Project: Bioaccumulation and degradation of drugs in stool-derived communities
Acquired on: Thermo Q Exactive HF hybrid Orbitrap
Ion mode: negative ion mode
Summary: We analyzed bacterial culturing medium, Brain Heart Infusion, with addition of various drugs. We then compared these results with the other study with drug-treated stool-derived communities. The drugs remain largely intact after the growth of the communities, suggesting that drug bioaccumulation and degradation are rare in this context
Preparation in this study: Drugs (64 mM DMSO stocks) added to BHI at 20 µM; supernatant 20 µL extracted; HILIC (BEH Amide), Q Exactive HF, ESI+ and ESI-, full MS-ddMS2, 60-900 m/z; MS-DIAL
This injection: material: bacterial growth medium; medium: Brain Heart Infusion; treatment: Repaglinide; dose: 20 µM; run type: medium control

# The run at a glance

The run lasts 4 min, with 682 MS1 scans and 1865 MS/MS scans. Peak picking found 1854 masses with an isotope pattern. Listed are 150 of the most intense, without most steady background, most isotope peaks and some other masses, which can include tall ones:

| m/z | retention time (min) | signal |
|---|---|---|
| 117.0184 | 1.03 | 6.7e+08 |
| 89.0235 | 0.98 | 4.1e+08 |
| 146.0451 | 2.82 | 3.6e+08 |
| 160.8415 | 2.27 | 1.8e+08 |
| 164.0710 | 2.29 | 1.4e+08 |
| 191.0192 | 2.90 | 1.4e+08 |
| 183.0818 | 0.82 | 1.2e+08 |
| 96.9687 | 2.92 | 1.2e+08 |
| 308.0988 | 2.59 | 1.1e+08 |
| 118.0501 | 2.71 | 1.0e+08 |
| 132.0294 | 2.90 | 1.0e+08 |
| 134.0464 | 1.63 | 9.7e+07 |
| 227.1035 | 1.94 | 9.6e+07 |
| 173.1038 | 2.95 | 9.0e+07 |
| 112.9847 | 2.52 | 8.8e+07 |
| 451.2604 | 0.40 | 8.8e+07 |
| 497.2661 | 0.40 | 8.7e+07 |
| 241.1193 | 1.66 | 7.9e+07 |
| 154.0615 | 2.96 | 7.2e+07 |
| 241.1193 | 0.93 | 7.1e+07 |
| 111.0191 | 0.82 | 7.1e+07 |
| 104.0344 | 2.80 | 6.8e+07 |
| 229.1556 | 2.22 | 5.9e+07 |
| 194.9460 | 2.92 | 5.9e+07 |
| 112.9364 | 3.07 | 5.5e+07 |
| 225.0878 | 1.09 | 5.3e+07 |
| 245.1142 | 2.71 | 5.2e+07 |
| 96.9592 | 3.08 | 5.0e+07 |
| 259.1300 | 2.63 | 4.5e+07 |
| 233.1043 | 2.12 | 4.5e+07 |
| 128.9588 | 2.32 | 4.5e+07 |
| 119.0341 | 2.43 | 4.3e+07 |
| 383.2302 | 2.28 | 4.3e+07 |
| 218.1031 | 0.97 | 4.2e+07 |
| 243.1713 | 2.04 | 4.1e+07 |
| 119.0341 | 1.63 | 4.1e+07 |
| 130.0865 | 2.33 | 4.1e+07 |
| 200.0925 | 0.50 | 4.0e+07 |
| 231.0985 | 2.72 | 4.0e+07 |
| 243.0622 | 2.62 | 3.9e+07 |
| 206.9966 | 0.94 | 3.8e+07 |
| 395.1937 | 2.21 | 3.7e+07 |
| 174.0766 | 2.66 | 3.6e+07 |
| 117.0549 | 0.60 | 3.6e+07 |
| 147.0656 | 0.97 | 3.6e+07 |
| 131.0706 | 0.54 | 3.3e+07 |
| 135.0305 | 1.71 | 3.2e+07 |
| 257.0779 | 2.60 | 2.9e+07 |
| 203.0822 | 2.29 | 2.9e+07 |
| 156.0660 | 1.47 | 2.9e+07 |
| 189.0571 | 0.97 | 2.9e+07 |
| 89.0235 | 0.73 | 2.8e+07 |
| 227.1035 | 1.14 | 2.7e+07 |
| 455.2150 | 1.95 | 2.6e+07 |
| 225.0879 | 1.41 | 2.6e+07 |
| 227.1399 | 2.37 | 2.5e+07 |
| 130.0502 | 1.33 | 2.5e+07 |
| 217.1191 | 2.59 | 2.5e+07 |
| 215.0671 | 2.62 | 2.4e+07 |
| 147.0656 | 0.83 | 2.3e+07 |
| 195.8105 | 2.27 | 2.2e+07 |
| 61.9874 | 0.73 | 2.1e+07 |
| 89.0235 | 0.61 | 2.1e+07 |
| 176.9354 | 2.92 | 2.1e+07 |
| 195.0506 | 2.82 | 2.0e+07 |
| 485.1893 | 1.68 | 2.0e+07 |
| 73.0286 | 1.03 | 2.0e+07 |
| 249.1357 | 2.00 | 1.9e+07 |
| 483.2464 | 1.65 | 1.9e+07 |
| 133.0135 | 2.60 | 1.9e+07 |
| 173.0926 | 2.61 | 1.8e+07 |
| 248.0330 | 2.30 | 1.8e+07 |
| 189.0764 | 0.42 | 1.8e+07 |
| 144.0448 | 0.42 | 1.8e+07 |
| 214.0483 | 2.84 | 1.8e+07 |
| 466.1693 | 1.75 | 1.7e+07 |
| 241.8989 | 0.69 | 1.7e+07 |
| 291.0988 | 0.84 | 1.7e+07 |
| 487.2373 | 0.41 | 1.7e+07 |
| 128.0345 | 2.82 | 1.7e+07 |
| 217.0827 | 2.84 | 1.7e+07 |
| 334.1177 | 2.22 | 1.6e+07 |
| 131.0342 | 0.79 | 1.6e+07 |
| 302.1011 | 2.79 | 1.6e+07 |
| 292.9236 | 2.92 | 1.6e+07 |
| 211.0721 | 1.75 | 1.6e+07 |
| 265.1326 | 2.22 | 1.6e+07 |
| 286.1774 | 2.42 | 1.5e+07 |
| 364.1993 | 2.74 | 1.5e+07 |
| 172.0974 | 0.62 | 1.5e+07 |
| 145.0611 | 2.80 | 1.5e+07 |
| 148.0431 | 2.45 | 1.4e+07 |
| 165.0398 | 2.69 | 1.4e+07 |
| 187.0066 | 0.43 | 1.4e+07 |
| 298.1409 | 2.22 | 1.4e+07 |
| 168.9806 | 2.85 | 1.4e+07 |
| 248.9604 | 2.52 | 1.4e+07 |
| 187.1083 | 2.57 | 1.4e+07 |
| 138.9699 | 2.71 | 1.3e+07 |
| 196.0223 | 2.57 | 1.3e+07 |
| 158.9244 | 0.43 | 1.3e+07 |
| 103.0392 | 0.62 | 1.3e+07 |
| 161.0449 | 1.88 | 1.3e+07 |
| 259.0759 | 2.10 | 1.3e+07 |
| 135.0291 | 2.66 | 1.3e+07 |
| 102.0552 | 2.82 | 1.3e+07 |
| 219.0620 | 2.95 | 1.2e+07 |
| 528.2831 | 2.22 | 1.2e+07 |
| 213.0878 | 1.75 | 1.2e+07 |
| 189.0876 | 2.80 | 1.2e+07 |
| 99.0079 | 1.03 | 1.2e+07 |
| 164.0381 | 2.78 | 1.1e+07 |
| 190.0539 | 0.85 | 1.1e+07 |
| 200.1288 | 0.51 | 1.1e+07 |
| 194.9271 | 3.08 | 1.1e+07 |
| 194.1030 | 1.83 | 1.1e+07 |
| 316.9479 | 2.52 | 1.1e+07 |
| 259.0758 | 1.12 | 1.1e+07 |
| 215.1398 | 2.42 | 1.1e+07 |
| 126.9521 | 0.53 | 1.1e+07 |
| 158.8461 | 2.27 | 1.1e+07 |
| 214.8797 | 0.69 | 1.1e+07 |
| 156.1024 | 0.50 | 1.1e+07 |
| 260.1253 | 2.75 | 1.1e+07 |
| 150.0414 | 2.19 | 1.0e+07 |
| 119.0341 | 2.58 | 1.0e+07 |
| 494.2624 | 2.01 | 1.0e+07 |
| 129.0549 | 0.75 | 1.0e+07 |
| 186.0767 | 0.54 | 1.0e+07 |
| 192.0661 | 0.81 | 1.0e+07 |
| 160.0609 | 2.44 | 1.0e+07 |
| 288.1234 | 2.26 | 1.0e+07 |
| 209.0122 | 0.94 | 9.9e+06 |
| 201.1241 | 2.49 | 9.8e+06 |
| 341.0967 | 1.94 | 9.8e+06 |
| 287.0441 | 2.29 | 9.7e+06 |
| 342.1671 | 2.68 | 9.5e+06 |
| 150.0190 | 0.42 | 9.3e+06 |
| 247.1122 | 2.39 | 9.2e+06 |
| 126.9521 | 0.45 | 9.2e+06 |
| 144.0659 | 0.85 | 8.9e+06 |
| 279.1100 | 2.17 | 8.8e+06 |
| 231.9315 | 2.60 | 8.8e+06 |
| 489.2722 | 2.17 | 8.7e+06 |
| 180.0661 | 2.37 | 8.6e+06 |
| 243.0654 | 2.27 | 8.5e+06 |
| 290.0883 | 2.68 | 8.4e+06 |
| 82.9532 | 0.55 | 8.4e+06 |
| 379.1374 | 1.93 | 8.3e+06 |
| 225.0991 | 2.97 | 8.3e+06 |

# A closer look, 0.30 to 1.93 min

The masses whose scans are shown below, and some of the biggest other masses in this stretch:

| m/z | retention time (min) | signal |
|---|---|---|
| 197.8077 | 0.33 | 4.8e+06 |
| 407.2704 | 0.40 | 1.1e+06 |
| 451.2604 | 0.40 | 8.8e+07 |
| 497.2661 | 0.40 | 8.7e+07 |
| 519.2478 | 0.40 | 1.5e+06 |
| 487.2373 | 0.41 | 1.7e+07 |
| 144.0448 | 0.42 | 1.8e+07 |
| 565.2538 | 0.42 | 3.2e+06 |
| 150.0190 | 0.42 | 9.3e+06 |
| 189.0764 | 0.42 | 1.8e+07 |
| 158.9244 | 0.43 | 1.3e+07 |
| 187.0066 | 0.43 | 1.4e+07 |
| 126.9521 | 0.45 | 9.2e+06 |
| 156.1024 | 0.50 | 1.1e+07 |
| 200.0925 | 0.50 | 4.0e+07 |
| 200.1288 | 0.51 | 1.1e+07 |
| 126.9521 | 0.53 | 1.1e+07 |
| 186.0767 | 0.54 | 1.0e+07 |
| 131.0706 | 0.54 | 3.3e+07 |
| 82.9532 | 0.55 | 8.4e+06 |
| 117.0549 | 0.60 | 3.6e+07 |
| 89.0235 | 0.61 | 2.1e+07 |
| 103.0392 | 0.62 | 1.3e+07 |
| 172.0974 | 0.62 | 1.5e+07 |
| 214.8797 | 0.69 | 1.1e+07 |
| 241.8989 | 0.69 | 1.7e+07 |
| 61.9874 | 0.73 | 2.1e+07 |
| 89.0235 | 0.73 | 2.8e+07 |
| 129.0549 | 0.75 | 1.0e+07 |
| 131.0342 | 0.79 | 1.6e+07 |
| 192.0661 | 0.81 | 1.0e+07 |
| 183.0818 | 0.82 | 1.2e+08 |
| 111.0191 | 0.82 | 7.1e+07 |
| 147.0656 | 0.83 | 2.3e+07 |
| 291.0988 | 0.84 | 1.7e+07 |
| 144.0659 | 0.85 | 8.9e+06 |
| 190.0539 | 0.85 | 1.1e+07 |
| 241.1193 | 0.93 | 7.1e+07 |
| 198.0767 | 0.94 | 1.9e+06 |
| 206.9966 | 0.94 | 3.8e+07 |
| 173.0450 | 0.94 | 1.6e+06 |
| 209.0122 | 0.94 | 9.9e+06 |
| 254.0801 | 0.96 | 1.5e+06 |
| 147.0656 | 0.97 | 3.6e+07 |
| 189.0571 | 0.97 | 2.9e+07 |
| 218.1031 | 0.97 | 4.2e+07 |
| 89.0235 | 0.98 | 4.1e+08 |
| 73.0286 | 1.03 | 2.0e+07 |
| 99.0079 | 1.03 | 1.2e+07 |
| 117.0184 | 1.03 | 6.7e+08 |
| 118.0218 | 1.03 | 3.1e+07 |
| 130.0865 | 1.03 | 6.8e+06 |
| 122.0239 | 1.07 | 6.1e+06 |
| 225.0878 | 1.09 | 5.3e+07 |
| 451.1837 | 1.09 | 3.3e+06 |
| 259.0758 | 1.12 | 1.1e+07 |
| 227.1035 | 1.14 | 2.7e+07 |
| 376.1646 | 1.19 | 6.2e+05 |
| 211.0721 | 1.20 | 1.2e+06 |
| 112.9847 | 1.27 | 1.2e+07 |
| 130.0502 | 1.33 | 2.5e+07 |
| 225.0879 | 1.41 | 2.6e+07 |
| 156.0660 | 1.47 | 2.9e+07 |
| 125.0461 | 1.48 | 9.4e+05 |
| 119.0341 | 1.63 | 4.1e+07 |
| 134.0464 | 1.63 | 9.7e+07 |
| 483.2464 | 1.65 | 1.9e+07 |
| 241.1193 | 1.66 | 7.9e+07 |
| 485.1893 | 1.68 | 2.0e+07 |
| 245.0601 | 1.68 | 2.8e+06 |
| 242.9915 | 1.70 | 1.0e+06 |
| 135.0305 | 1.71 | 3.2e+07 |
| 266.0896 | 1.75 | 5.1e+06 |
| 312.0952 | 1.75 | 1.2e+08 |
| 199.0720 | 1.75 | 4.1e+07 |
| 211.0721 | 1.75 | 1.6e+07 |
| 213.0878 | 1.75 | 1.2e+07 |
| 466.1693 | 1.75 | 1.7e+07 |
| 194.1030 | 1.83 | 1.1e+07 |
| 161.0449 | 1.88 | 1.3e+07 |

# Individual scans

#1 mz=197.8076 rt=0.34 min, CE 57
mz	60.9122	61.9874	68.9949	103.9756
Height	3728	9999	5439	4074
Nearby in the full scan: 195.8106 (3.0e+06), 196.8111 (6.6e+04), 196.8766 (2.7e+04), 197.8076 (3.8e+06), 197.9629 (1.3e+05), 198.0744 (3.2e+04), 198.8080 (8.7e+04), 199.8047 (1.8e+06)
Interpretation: Likely inorganic or metal-containing ion. (p = 0.65)

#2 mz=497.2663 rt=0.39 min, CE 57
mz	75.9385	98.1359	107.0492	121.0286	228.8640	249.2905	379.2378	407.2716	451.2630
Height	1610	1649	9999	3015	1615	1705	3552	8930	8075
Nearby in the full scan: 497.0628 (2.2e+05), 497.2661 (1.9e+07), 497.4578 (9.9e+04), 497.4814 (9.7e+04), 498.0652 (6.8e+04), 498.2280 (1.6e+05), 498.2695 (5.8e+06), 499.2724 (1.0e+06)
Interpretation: Composition C28H37N2O6-; not identified further.

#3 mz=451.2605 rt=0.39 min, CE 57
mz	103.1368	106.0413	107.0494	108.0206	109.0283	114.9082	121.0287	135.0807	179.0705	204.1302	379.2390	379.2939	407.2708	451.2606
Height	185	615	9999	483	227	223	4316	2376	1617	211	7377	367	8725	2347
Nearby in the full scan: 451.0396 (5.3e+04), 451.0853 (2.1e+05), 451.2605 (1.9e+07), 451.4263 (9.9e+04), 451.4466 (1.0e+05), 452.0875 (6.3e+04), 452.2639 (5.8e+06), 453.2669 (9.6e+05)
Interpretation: Comes out with scan 2, and together they fit one molecule, C27H36N2O4, as [M+HCOO]- there and [M-H]- here. [M-H]-, C27H36N2O4, CCOc1cc(CC(=O)NC(CC(C)C)c2ccccc2N2CCCCC2)ccc1C(=O)O, Repaglinide [level 2]. Class: Organoheterocyclic compounds > Piperidines.
Assigned peaks: m/z 107.0494 C7H7O-; m/z 121.0287 C7H5O2-; m/z 135.0807 C9H11O-; m/z 179.0705 C10H11O3- (piece *Cc1ccc(C(=O)O)c(OCC)c1); m/z 379.2390 C24H31N2O2- loss of C3H4O2; m/z 407.2708 C26H35N2O2- loss of CO2; m/z 451.2606 precursor

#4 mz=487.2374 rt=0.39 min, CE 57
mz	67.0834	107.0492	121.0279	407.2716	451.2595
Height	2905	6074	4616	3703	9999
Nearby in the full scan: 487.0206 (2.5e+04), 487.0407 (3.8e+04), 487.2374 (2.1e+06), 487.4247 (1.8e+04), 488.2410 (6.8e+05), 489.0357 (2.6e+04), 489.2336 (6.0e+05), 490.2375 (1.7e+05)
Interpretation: Elutes with scan 3, and together they fit one molecule, C27H36N2O4, as [M-H]- there and [M+Cl]- here. Best structure, with high confidence: Repaglinide, CCOc1cc(CC(=O)NC(CC(C)C)c2ccccc2N2CCCCC2)ccc1C(=O)O (C27H36N2O4, [M+Cl]-). (p = 1.00).
Possible structures for C27H36N2O4 [M+Cl]- (probability): Repaglinide, CCOc1cc(CC(=O)NC(CC(C)C)c2ccccc2N2CCCCC2)ccc1C(=O)O, p=1.00; none of these, p=0.00
Assigned peaks: m/z 107.0492 C7H7O-; m/z 121.0279 C7H5O2-; m/z 451.2595 C27H35N2O4- loss of HCl

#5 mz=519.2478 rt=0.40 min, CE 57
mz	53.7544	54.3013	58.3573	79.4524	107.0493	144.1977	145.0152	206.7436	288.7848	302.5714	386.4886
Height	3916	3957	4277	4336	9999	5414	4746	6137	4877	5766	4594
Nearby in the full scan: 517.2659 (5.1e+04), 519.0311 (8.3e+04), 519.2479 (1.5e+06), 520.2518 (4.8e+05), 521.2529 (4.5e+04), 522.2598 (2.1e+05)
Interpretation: Appears at about the same time as scan 3, and the two masses fit one molecule, C27H36N2O4, as [M-H]- there and [M-H+HCOONa]- here. So this ion is probably C28H36N2NaO6-.

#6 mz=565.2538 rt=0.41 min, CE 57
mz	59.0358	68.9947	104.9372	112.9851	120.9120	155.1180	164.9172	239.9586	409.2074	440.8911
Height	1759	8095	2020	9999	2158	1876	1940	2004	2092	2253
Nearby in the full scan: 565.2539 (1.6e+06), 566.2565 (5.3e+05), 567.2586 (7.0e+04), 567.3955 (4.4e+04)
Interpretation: Comes out with scan 3, and the two masses fit one molecule, C27H36N2O4, as [M-H]- there and [M+CF3COO]- here. So this ion is probably C29H36F3N2O6-.
Assigned peaks: m/z 68.9947 CF3-; m/z 112.9851 C2F3O2-; m/z 155.1180 C8H15N2O-

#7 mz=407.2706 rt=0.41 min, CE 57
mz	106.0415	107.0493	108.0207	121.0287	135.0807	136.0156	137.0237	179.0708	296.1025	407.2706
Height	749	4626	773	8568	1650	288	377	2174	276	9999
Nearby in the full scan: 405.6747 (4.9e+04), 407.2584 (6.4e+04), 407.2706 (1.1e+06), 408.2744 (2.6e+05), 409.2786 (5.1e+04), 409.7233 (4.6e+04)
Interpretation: Elutes with scan 3, which has this ion among its fragments, so it may be a piece formed before the scan. From this scan alone: Formula candidates: C24H40O3P-, score 0.15.

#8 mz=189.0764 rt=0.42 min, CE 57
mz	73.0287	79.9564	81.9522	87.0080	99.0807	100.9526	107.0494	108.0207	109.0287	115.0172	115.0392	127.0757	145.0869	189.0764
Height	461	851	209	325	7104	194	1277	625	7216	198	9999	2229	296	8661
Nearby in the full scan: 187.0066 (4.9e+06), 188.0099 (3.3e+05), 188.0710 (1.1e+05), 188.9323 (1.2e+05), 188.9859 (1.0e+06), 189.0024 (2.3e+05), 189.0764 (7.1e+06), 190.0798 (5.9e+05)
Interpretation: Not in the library, but it fragments like 2-Isopropylmalic acid (CC(C)C(O)(CC(=O)O)C(=O)O) offset by +14.0157 = +CH2. 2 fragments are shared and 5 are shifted. So [M-H]- of C8H14O5. The formula is firmer than the structure.
Assigned peaks: m/z 73.0287 C3H5O2- loss of C5H8O3; m/z 99.0807 C6H11O- loss of C2H2O4; m/z 115.0392 C5H7O3- loss of C3H6O2; m/z 127.0757 C7H11O2- loss of CH2O3; m/z 145.0869 C7H13O3- loss of CO2; m/z 189.0764 precursor

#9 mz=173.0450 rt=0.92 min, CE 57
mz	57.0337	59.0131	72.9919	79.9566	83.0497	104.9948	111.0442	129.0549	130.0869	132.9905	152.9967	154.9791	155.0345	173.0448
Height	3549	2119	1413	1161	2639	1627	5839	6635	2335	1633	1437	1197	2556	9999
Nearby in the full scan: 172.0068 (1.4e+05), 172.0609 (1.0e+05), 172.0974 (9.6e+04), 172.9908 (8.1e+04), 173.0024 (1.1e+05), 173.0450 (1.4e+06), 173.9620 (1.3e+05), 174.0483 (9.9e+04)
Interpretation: Composition C7H9O5-; not identified further. (p = 1.00).
Assigned peaks: m/z 57.0337 C3H5O- loss of C4H4O4; m/z 59.0131 C2H3O2- loss of C5H6O3; m/z 72.9919 C2HO3- loss of C5H8O2; m/z 83.0497 C5H7O- loss of C2H2O4; m/z 111.0442 C6H7O2- loss of CH2O3; m/z 129.0549 C6H9O3- loss of CO2; m/z 155.0345 C7H7O4- loss of H2O; m/z 173.0448 precursor

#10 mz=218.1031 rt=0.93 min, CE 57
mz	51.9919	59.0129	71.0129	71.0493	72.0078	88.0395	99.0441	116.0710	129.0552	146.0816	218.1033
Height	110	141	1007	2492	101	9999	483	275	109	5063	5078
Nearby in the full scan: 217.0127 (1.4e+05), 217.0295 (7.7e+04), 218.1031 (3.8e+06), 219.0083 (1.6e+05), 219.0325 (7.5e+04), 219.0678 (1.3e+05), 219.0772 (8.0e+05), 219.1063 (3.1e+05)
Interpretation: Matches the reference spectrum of pantothenic acid. Formula C9H17NO5, ion [M-H]-, structure CC(C)(CO)C(O)C(=O)NCCC(=O)O. Compound class: Organooxygen compounds.
Assigned peaks: m/z 59.0129 C2H3O2- acetate or sugar cross-ring ion; m/z 71.0129 C3H3O2- loss of C6H13NO3; m/z 71.0493 C4H7O- (piece *C(C)(C)CO); m/z 88.0395 C3H6NO2- loss of C6H10O3; m/z 99.0441 C5H7O2- loss of C4H9NO3; m/z 116.0710 C5H10NO2- loss of C4H6O3; m/z 129.0552 C6H9O3- (piece *C(=O)C(O)C(C)(C)CO); m/z 146.0816 C6H12NO3- (piece *NC(=O)C(O)C(C)(C)CO); m/z 218.1033 precursor

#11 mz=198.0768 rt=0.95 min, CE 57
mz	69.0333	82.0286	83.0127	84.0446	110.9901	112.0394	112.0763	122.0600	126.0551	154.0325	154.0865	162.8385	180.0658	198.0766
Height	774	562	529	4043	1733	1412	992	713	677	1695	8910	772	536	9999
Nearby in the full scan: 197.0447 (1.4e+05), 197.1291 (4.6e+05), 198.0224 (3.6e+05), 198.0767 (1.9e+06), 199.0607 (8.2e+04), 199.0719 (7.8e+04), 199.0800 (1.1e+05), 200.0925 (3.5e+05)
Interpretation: Ion C9H12NO4-, likely [M-H]- of C9H13NO4; structure open. (p = 0.72).
Assigned peaks: m/z 69.0333 C4H5O- loss of C5H7NO3; m/z 82.0286 C4H4NO- loss of C5H8O3; m/z 83.0127 C4H3O2- loss of C5H9NO2; m/z 84.0446 C4H6NO- loss of C5H6O3; m/z 112.0394 C5H6NO2- loss of C4H6O2; m/z 112.0763 C6H10NO- loss of C3H2O3; m/z 122.0600 C7H8NO- loss of C2H4O3; m/z 126.0551 C6H8NO2- loss of C3H4O2; m/z 154.0865 C8H12NO2- loss of CO2; m/z 180.0658 C9H10NO3- loss of H2O; m/z 198.0766 precursor

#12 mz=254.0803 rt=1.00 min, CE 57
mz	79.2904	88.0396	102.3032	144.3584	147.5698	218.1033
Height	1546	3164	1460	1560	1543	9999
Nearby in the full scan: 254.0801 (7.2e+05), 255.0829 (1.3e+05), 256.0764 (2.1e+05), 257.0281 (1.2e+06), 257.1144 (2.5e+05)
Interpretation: Elutes with scan 10, and the two masses fit one molecule, C9H17NO5, as [M-H]- there and [M+Cl]- here. So this ion is probably C9H17ClNO5-.
Assigned peaks: m/z 88.0396 C3H6NO2- loss of C6H11ClO3; m/z 218.1033 C9H16NO5- loss of HCl

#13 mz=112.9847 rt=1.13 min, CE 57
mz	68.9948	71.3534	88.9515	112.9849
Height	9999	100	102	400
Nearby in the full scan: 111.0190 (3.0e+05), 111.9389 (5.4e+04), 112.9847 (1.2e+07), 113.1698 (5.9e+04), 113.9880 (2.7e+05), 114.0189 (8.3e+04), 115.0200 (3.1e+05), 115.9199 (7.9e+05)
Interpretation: [M-H]- of C2HF3O2, probably Trifluoroacetic acid, O=C(O)C(F)(F)F. (p = 0.76). Likely class: Carboxylic acids and derivatives. A better scan would help confirm this.
Possible structures for C2HF3O2 [M-H]- (probability): Trifluoroacetic acid, O=C(O)C(F)(F)F, p=0.76; none of these, p=0.24
Assigned peaks: m/z 68.9948 CF3- loss of CO2; m/z 112.9849 precursor

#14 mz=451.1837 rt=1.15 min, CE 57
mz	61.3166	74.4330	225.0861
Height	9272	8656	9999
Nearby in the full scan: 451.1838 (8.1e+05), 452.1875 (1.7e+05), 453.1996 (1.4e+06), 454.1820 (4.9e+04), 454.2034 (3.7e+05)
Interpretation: Composition C20H27N4O8-; not identified further. This ion alone may not settle the call. Some main peaks are unassigned, so the spectrum may be mixed.

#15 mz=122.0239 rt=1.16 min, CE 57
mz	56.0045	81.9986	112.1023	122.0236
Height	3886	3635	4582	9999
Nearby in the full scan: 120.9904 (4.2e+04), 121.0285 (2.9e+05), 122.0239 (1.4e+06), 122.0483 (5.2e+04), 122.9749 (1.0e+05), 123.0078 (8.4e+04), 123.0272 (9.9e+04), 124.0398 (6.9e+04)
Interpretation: Ion formula probably C6H4NO2-. Some main peaks are unassigned, so the spectrum may be mixed.

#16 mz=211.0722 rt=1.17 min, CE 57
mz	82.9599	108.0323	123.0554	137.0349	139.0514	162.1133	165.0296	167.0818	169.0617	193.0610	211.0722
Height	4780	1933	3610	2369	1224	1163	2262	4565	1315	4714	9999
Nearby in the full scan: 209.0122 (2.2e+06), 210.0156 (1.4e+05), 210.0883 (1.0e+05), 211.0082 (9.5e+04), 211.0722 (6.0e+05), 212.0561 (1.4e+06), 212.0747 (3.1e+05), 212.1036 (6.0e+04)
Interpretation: Precursor loses H2O to 193.0610, C2H2O to 169.0617, CO2 to 167.0818, C2H6O to 165.0296.

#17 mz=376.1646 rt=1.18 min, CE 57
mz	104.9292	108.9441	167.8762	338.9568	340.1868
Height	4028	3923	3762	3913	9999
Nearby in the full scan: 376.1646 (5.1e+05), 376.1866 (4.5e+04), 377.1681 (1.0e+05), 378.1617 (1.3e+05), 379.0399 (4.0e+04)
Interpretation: Composition C16H27ClN3O5-; not identified further. This ion alone may not settle the call. Some main peaks are unassigned, so the spectrum may be mixed.

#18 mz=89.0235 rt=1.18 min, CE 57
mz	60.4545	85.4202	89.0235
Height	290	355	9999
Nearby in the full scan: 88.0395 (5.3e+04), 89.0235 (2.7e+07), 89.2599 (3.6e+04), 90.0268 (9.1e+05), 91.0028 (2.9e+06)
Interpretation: Composition C3H5O3-; not identified further. A better scan would help confirm this.

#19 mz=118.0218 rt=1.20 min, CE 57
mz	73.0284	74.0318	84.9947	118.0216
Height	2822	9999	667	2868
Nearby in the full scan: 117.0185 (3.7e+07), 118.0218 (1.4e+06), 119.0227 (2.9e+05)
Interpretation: Composition C4H5O4-; not identified further. What was isolated is the M+1 isotope of that ion.

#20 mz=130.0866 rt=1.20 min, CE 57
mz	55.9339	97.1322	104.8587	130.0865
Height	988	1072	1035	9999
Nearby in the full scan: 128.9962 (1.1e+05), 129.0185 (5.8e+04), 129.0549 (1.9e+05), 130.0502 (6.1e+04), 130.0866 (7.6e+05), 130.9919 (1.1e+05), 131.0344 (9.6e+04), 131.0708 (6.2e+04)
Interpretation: Ion formula probably C6H12NO2-.

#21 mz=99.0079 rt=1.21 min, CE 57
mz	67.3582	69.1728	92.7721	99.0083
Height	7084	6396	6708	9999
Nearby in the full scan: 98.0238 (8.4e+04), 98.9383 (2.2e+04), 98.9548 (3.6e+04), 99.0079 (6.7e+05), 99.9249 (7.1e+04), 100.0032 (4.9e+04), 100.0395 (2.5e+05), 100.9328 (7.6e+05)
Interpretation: Composition C4H3O3-; not identified further. A better scan would help confirm this. Some main peaks are unassigned, so the spectrum may be mixed.

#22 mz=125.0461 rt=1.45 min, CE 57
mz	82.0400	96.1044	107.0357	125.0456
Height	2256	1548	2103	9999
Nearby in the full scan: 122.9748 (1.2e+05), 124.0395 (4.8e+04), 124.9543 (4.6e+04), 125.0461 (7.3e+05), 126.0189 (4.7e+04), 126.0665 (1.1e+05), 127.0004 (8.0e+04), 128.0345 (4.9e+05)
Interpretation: Ion C4H5N4O-, likely [M-H]- of C4H6N4O; structure open. (p = 0.92).
Possible structures for C4H6N4O [M-H]- (probability): 5-Aminoimidazole-4-carboxamide, NC(=O)c1nc[nH]c1N, p=0.48; none of these, p=0.52
Assigned peaks: m/z 82.0400 C3H4N3- loss of HNCO; m/z 107.0357 C4H3N4- loss of H2O; m/z 125.0456 precursor

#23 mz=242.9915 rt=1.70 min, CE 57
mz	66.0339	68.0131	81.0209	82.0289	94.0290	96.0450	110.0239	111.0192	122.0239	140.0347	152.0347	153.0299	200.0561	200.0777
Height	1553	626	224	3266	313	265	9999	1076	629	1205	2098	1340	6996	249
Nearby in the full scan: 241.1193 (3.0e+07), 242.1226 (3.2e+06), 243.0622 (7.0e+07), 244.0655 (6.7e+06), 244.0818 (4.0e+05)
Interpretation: Not annotated. The spectrum may be mixed.

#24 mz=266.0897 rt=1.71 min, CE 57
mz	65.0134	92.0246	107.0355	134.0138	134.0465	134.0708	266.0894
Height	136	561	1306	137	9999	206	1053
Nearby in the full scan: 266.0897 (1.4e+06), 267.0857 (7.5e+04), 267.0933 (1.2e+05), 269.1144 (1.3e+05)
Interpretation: [M-H]- of C10H13N5O4, probably Adenosine, Nc1ncnc2c1ncn2C1OC(CO)C(O)C1O. (p = 0.78).
Possible structures for C10H13N5O4 [M-H]- (probability): Adenosine, Nc1ncnc2c1ncn2C1OC(CO)C(O)C1O, p=0.78; none of these, p=0.22
Assigned peaks: m/z 92.0246 C4H2N3- loss of C6H10N2O4; m/z 134.0465 C5H4N5- deprotonated adenine; m/z 266.0894 precursor

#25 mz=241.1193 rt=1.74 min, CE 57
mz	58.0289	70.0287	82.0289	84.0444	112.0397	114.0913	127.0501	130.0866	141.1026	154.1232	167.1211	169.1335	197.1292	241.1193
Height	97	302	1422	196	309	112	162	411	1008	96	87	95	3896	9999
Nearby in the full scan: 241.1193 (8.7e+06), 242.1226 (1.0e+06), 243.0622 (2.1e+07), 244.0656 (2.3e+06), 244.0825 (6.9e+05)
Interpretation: Composition C11H17N2O4-; not identified further. (p = 1.00). Likely class: Carboxylic acids and derivatives.
Assigned peaks: m/z 70.0287 C3H4NO- loss of C8H13NO3; m/z 82.0289 C4H4NO- loss of C7H13NO3; m/z 84.0444 C4H6NO- loss of C7H11NO3; m/z 112.0397 C5H6NO2- loss of C6H11NO2; m/z 127.0501 C5H7N2O2- loss of C6H10O2; m/z 130.0866 C6H12NO2- loss of C5H5NO2; m/z 141.1026 C7H13N2O- loss of C4H4O3; m/z 197.1292 C10H17N2O2- loss of CO2; m/z 241.1193 precursor

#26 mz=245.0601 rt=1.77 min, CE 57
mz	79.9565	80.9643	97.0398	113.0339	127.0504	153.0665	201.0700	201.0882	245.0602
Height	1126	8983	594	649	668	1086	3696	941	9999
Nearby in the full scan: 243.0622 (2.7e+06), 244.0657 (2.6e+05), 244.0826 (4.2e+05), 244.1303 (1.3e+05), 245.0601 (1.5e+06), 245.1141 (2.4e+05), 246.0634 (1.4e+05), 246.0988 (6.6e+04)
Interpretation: Formula C9H14N2O4S ([M-H]-), rings plus double bonds: 4. No structure assigned.
Assigned peaks: m/z 80.9643 HO3S- loss of C9H12N2O; m/z 97.0398 C4H5N2O- loss of C5H8O3S; m/z 113.0339 C4H5N2O2- loss of C5H8O2S; m/z 127.0504 C5H7N2O2- loss of C4H6O2S; m/z 153.0665 C7H9N2O2- loss of C2H4O2S; m/z 201.0700 C8H13N2O2S- loss of CO2; m/z 201.0882 C8H13N2O4- loss of CS; m/z 245.0602 precursor

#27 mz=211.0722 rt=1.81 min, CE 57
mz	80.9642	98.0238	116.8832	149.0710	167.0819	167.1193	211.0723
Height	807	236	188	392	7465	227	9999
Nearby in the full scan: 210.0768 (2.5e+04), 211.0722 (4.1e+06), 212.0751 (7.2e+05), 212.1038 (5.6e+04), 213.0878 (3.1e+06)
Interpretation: Ion C9H11N2O4-, likely [M-H]- of C9H12N2O4; structure open. (p = 0.98).
Assigned peaks: m/z 149.0710 C8H9N2O- loss of CH2O3; m/z 167.0819 C8H11N2O2- loss of CO2; m/z 211.0723 precursor

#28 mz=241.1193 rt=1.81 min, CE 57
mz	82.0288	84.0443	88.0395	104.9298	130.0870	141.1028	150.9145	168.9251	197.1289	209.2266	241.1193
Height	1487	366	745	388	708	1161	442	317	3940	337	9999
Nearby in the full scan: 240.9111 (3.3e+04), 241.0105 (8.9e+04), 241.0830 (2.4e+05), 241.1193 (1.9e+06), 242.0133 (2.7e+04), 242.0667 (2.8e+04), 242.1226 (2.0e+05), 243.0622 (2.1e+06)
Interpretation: Composition C11H17N2O4-; not identified further. (p = 1.00). Likely class: Carboxylic acids and derivatives.
Assigned peaks: m/z 82.0288 C4H4NO- loss of C7H13NO3; m/z 84.0443 C4H6NO- loss of C7H11NO3; m/z 88.0395 C3H6NO2- loss of C8H11NO2; m/z 130.0870 C6H12NO2- loss of C5H5NO2; m/z 141.1028 C7H13N2O- loss of C4H4O3; m/z 197.1289 C10H17N2O2- loss of CO2; m/z 241.1193 precursor

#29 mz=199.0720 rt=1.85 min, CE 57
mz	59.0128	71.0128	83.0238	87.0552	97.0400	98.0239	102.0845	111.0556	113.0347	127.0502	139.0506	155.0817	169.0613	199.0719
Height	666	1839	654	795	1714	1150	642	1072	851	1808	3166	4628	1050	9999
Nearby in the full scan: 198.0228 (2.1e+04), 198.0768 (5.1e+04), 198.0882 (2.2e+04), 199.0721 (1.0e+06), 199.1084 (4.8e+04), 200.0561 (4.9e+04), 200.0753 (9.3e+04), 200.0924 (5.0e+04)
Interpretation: Composition C8H11N2O4-; not identified further. (p = 1.00). Likely class: Carboxylic acids and derivatives.
Assigned peaks: m/z 59.0128 C2H3O2- loss of C6H8N2O2; m/z 71.0128 C3H3O2- loss of C5H8N2O2; m/z 83.0238 C3H3N2O- loss of C5H8O3; m/z 87.0552 C3H7N2O- loss of C5H4O3; m/z 97.0400 C4H5N2O- loss of C4H6O3; m/z 98.0239 C4H4NO2- loss of C4H7NO2; m/z 111.0556 C5H7N2O- loss of C3H4O3; m/z 113.0347 C4H5N2O2- loss of C4H6O2; m/z 127.0502 C5H7N2O2- loss of C3H4O2; m/z 139.0506 C6H7N2O2- loss of C2H4O2; m/z 155.0817 C7H11N2O2- loss of CO2; m/z 169.0613 C7H9N2O3- loss of CH2O; m/z 199.0719 precursor

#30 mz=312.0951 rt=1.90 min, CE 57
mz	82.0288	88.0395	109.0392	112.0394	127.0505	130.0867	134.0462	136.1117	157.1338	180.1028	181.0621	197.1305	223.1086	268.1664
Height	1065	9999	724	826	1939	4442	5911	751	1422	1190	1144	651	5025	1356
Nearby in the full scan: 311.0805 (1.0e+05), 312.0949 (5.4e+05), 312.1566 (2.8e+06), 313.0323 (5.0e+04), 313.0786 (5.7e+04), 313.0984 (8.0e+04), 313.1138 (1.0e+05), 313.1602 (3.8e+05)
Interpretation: Comes out with scan 24, and the two masses fit one molecule, C10H13N5O4, as [M-H]- there and [M+HCOO]- here. That would make the ion C11H14N5O6-.
Assigned peaks: m/z 82.0288 C4H4NO-; m/z 88.0395 C3H6NO2-; m/z 109.0392 C5H5N2O-; m/z 112.0394 C5H6NO2-; m/z 127.0505 C5H7N2O2- loss of C6H7N3O4; m/z 136.1117 C9H14N- loss of C2N4O6; m/z 181.0621 C8H9N2O3- loss of C3H5N3O3

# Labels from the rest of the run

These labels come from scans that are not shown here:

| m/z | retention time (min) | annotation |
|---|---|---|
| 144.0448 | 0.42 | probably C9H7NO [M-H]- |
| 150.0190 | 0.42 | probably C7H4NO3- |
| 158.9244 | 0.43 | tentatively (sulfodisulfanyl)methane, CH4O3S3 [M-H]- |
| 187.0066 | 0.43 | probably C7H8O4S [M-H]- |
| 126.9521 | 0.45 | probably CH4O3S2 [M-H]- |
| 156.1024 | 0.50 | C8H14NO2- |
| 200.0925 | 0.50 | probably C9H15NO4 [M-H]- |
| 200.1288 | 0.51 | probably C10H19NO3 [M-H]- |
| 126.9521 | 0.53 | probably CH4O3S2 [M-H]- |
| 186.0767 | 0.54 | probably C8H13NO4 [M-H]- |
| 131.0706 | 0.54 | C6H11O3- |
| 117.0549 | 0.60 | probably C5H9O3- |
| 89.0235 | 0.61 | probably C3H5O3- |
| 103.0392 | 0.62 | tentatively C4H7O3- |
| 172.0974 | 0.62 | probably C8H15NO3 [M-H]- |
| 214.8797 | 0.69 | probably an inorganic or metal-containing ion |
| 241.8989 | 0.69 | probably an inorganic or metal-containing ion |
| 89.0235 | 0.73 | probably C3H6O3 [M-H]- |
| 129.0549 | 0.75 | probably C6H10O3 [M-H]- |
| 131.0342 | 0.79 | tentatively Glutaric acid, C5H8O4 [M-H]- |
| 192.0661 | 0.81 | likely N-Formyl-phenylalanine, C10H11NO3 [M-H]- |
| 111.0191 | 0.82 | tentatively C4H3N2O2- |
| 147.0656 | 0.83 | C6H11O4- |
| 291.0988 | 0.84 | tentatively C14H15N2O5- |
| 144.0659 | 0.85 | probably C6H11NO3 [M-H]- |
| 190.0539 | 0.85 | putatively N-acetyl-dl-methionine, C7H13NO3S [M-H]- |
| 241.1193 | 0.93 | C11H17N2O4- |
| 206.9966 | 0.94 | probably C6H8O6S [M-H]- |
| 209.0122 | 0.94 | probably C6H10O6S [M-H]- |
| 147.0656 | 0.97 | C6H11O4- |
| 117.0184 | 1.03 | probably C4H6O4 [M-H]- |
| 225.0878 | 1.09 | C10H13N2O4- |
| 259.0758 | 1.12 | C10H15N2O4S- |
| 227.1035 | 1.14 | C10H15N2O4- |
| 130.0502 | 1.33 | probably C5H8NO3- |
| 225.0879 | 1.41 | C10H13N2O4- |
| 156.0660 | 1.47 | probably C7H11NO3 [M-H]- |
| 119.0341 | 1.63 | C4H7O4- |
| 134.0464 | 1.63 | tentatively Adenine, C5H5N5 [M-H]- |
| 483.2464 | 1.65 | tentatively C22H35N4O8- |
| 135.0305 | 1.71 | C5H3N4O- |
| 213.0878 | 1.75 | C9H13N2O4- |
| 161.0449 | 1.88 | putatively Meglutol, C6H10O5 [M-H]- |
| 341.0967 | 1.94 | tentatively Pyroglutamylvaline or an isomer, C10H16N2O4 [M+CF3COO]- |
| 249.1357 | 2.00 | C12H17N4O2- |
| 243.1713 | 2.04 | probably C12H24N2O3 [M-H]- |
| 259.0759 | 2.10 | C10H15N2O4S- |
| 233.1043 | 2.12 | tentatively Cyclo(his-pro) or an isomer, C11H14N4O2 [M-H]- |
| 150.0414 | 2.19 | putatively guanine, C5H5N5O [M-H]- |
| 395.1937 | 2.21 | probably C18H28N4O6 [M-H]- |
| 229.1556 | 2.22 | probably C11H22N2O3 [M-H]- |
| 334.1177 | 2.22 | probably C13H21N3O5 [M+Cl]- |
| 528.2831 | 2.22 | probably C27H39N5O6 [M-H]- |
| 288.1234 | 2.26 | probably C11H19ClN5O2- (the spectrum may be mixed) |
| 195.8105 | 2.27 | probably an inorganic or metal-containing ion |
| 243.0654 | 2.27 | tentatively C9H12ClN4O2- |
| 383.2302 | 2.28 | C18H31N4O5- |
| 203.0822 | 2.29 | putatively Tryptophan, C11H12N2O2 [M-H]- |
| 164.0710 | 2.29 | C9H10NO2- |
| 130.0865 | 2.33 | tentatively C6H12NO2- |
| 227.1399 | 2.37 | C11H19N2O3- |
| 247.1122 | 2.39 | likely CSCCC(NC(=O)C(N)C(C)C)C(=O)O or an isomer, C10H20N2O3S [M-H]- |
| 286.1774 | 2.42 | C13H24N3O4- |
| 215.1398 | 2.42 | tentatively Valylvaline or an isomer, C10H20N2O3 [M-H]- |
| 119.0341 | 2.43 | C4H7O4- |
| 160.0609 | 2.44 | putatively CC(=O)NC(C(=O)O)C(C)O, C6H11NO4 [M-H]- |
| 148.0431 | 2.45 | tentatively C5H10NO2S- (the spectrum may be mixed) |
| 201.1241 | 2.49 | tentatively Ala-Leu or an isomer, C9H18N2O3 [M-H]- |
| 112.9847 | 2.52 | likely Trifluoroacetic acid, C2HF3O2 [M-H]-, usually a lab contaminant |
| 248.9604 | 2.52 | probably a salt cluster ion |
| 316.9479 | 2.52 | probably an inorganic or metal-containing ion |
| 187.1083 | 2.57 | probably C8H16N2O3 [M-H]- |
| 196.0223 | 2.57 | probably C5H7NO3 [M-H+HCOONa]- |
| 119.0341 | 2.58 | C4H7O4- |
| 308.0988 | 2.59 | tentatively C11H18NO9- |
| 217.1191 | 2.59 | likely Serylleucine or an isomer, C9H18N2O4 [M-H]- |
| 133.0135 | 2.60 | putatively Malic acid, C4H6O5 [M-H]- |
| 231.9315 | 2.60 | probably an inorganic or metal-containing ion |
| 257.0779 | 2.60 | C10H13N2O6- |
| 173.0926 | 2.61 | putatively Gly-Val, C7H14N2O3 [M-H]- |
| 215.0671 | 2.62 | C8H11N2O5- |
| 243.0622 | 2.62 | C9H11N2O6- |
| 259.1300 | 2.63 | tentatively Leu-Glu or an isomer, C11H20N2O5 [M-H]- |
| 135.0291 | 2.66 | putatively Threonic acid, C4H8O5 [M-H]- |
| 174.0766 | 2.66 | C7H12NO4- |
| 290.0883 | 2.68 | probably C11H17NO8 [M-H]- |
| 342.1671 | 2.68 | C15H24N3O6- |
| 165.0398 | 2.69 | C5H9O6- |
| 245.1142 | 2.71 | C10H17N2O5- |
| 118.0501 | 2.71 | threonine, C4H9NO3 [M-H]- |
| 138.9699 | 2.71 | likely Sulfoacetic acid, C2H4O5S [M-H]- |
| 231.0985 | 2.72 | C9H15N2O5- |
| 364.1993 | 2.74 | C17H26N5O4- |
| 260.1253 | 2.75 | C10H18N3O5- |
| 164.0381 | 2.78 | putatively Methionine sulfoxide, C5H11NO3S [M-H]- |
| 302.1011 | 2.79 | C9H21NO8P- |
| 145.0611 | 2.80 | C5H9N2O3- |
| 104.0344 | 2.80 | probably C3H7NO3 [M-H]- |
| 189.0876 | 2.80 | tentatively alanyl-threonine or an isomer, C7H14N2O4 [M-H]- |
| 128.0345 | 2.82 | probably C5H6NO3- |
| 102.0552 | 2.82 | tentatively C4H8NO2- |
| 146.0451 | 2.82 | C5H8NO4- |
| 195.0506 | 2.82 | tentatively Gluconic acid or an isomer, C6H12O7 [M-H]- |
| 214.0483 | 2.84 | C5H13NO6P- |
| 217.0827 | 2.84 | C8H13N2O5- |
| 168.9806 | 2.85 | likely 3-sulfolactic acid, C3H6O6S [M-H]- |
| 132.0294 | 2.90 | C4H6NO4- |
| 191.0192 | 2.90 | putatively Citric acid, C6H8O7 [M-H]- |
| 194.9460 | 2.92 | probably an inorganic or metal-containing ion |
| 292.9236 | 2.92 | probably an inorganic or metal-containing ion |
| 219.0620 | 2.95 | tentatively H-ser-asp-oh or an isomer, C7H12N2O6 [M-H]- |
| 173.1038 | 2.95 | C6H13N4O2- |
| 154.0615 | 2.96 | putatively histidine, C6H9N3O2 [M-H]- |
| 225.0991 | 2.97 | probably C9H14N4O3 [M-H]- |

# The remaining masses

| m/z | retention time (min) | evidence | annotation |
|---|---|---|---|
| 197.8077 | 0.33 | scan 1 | probably an inorganic or metal-containing ion |
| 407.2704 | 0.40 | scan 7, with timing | probably an in-source fragment of the molecule that gives 451.2604 (putatively Repaglinide) |
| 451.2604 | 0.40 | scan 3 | putatively Repaglinide, C27H36N2O4 [M-H]- |
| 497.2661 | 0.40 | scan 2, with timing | probably [M+HCOO]- of the molecule that gives 451.2604 (putatively Repaglinide) |
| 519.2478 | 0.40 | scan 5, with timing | probably [M-H+HCOONa]- of the molecule that gives 451.2604 (putatively Repaglinide) |
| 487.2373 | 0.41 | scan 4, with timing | probably [M+Cl]- of the molecule that gives 451.2604 (putatively Repaglinide) |
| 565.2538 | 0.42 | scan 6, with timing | probably [M+CF3COO]- of the molecule that gives 451.2604 (putatively Repaglinide) |
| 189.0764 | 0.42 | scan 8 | probably C8H14O5 [M-H]- |
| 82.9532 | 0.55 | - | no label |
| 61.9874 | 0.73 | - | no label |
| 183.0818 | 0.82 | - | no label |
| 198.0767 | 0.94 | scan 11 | probably C9H13NO4 [M-H]- |
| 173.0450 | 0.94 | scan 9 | C7H9O5- |
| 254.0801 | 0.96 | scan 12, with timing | probably [M+Cl]- of the molecule that gives 218.1031 (putatively pantothenic acid) |
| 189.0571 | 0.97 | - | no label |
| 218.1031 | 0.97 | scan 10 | putatively pantothenic acid, C9H17NO5 [M-H]- |
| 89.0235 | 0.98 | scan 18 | probably C3H5O3- |
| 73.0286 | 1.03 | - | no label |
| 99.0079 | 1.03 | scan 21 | probably C4H3O3- (the spectrum may be mixed) |
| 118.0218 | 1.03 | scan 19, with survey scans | probably an isotope peak of 117.0184 |
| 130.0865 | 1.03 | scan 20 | tentatively C6H12NO2- |
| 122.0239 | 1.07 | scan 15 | tentatively C6H4NO2- (the spectrum may be mixed) |
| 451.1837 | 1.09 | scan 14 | probably C20H27N4O8- (the spectrum may be mixed) |
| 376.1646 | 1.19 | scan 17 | probably C16H27ClN3O5- (the spectrum may be mixed) |
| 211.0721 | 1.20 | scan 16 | no label |
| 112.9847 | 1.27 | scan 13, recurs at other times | likely Trifluoroacetic acid, C2HF3O2 [M-H]-, usually a lab contaminant (perhaps background, or a peak's tail) |
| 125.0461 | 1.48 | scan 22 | probably C4H6N4O [M-H]- |
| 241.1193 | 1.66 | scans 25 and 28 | C11H17N2O4- |
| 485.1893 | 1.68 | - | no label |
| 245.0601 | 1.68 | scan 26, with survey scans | probably an isotope peak of 243.0622, and not the ion that its scan alone suggests |
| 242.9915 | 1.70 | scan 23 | no label |
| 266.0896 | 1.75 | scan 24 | likely Adenosine, C10H13N5O4 [M-H]- |
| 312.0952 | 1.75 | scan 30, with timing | probably [M+HCOO]- of the molecule that gives 266.0896 (likely Adenosine) |
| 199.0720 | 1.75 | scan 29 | C8H11N2O4- |
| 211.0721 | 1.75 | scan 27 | probably C9H12N2O4 [M-H]- |
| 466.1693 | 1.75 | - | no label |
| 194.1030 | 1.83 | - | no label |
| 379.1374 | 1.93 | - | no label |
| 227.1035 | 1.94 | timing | probably [M-H]- of the molecule that gives 341.0967 (tentatively Pyroglutamylvaline or an isomer) |
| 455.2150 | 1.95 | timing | probably [2M-H]- of the molecule that gives 341.0967 (tentatively Pyroglutamylvaline or an isomer) |
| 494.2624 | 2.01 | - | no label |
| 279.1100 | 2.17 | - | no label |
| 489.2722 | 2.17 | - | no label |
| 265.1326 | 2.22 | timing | probably [M+Cl]- of the molecule that gives 229.1556 (C11H22N2O3) |
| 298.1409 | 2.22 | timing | probably [M-H]- of the molecule that gives 334.1177 (C13H21N3O5) |
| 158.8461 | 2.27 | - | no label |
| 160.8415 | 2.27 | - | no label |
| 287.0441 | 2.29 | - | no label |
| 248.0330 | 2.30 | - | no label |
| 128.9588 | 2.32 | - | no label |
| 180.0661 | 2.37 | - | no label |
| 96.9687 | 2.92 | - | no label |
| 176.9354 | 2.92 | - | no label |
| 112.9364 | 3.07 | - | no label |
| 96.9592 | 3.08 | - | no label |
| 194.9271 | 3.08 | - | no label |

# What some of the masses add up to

- At 0.40 min, 6 masses probably come from one molecule, putatively Repaglinide (C27H36N2O4): 451.2604 [M-H]-, 497.2661 [M+HCOO]-, 487.2373 [M+Cl]-, 519.2478 [M-H+HCOONa]-, 565.2538 [M+CF3COO]- and 407.2704 fragment.
- At 0.97 min, 2 masses probably come from one molecule, putatively pantothenic acid (C9H17NO5): 218.1031 [M-H]- and 254.0801 [M+Cl]-.
- At 1.75 min, 2 masses probably come from one molecule, likely Adenosine (C10H13N5O4): 266.0896 [M-H]- and 312.0952 [M+HCOO]-.
- At 1.94 min, 3 masses probably come from one molecule, tentatively Pyroglutamylvaline or an isomer (C10H16N2O4): 341.0967 [M+CF3COO]-, 227.1035 [M-H]- and 455.2150 [2M-H]-.
- At 2.22 min, 2 masses probably come from one molecule, C11H22N2O3: 229.1556 [M-H]- and 265.1326 [M+Cl]-.
- At 2.22 min, 2 masses probably come from one molecule, C13H21N3O5: 334.1177 [M+Cl]- and 298.1409 [M-H]-.